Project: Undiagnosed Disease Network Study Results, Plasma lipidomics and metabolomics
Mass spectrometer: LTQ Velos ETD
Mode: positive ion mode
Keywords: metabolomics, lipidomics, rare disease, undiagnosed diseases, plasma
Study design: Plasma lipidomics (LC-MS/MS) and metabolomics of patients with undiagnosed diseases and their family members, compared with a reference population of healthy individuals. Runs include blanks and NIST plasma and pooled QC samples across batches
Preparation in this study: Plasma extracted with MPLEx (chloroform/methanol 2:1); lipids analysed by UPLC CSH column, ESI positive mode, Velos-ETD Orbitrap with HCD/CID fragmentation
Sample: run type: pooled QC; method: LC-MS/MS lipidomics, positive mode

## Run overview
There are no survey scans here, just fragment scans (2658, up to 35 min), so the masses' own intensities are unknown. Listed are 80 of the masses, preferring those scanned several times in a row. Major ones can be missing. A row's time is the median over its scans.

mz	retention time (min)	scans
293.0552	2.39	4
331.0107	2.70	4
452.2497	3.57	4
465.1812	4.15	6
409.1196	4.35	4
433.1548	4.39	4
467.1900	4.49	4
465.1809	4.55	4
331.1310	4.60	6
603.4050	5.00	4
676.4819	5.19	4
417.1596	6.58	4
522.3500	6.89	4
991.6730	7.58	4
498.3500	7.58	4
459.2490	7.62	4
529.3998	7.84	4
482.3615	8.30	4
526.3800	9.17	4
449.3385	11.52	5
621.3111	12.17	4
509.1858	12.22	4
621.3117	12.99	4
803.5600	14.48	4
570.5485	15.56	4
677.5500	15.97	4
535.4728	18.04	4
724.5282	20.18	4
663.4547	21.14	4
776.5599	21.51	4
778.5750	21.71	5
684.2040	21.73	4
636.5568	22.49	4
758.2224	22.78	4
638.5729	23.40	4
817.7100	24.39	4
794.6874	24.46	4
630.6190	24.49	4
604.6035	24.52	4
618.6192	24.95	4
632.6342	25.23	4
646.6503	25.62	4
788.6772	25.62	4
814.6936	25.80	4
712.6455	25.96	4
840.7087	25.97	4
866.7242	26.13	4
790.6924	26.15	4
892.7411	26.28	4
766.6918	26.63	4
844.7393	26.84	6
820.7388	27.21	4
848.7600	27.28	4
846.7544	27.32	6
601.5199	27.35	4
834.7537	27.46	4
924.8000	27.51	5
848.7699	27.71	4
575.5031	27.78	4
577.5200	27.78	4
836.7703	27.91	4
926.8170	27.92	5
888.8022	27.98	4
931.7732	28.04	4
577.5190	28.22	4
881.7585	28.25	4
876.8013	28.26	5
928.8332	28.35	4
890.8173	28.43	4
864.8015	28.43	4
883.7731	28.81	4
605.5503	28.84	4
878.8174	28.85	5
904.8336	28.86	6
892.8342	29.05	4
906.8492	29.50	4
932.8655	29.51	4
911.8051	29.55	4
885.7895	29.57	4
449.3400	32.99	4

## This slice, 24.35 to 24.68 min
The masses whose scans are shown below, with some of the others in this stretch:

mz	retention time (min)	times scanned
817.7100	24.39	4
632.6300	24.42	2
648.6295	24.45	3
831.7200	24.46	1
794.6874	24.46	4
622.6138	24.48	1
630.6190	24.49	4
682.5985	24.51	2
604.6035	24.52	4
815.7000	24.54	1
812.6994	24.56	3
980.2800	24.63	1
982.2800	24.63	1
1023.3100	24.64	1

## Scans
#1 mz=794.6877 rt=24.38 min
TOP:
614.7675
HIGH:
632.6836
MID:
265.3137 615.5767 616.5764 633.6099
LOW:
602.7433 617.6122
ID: Composition C48H92NO7+; not identified further. A better scan would help confirm this. Some main peaks are unassigned, so the spectrum may be mixed.

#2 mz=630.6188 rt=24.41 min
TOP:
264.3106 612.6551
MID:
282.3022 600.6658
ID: Composition C42H80NO2+; not identified further. A better scan would help confirm this. Some main peaks are unassigned, so the spectrum may be mixed.

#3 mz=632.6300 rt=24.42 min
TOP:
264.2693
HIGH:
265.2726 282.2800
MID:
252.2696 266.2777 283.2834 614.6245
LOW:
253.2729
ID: Reads as inorganic or metal-containing ion. A better scan would help confirm this. Confidence 0.77.

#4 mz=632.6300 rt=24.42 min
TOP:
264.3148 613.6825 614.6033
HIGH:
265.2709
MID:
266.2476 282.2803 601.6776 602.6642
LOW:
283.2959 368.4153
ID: Reads as inorganic or metal-containing ion. A better scan would help confirm this. Confidence 0.78.

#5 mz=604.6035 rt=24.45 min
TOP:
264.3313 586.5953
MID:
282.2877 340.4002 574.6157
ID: Best ion formula, uncertain: C40H78NO2+. Some main peaks are unassigned, so the spectrum may be mixed.

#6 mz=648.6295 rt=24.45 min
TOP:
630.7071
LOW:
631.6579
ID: Composition C42H82NO3+; not identified further. A better scan would help confirm this. Some main peaks are unassigned, so the spectrum may be mixed.

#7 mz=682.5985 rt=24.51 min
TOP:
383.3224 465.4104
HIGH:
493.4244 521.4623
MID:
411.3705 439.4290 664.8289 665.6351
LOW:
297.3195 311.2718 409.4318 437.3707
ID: Composition C41H80NO6+; not identified further.

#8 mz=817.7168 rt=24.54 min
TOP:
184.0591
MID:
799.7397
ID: Best ion formula, uncertain: C47H98N2O6P+. A better scan would help confirm this.

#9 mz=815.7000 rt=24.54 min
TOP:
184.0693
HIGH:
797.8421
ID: Composition C47H96N2O6P+; not identified further.

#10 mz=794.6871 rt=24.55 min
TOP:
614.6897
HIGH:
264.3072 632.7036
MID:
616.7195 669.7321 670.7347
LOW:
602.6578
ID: Composition C48H92NO7+; not identified further. A better scan would help confirm this.

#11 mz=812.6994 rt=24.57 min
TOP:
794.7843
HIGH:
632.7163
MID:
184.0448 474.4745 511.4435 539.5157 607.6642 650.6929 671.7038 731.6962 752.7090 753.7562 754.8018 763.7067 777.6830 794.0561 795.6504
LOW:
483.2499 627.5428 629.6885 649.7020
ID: Best ion formula, uncertain: C48H94NO8+. A better scan would help confirm this.

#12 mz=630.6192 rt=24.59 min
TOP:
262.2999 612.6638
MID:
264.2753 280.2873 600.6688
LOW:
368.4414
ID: Composition C42H80NO2+; not identified further. A better scan would help confirm this. Some main peaks are unassigned, so the spectrum may be mixed.

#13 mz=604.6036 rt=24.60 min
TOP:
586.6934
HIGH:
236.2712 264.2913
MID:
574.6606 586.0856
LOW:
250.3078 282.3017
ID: Best ion formula, uncertain: C40H78NO2+. A better scan would help confirm this. Some main peaks are unassigned, so the spectrum may be mixed.

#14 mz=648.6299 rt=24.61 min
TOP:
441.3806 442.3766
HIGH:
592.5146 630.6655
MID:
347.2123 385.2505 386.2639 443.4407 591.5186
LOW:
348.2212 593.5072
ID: Best ion formula, uncertain: C42H82NO3+. A better scan would help confirm this.

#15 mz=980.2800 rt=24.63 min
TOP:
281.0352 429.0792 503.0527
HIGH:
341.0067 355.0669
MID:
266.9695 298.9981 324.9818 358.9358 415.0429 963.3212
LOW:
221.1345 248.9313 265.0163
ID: Reads as siloxane background ion. A better scan would help confirm this. Confidence 0.93.

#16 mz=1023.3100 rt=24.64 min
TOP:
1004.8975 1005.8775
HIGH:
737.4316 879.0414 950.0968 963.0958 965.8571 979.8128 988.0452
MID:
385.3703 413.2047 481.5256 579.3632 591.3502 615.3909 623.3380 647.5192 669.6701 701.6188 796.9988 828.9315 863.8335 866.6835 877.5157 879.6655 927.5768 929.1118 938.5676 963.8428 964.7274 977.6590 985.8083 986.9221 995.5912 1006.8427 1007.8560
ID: Best ion formula, uncertain: C45H55N2O25+. This ion alone may not settle the call.

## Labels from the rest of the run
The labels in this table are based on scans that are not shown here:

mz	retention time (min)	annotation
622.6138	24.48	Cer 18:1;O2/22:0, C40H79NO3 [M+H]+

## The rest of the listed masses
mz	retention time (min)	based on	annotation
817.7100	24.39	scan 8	tentatively C47H98N2O6P+
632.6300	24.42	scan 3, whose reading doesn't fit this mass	unassigned
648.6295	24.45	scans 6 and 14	probably C42H82NO3+ (the spectrum may be mixed)
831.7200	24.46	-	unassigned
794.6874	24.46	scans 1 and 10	probably C48H92NO7+ (the spectrum may be mixed)
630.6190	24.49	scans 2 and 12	probably C42H80NO2+ (the spectrum may be mixed)
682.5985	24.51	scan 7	probably C41H80NO6+
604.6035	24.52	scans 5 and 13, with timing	probably [M+H-H2O]+ of the molecule that gives 622.6138 (Cer 18:1;O2/22:0)
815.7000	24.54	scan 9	probably C47H96N2O6P+
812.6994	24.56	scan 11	tentatively C48H94NO8+
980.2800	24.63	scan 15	probably a siloxane background ion
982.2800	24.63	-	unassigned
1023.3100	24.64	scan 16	tentatively C45H55N2O25+

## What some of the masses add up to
- At 24.48 min, 2 masses probably come from one molecule, Cer 18:1;O2/22:0 (C40H79NO3): 622.6138 [M+H]+ and 604.6035 [M+H-H2O]+.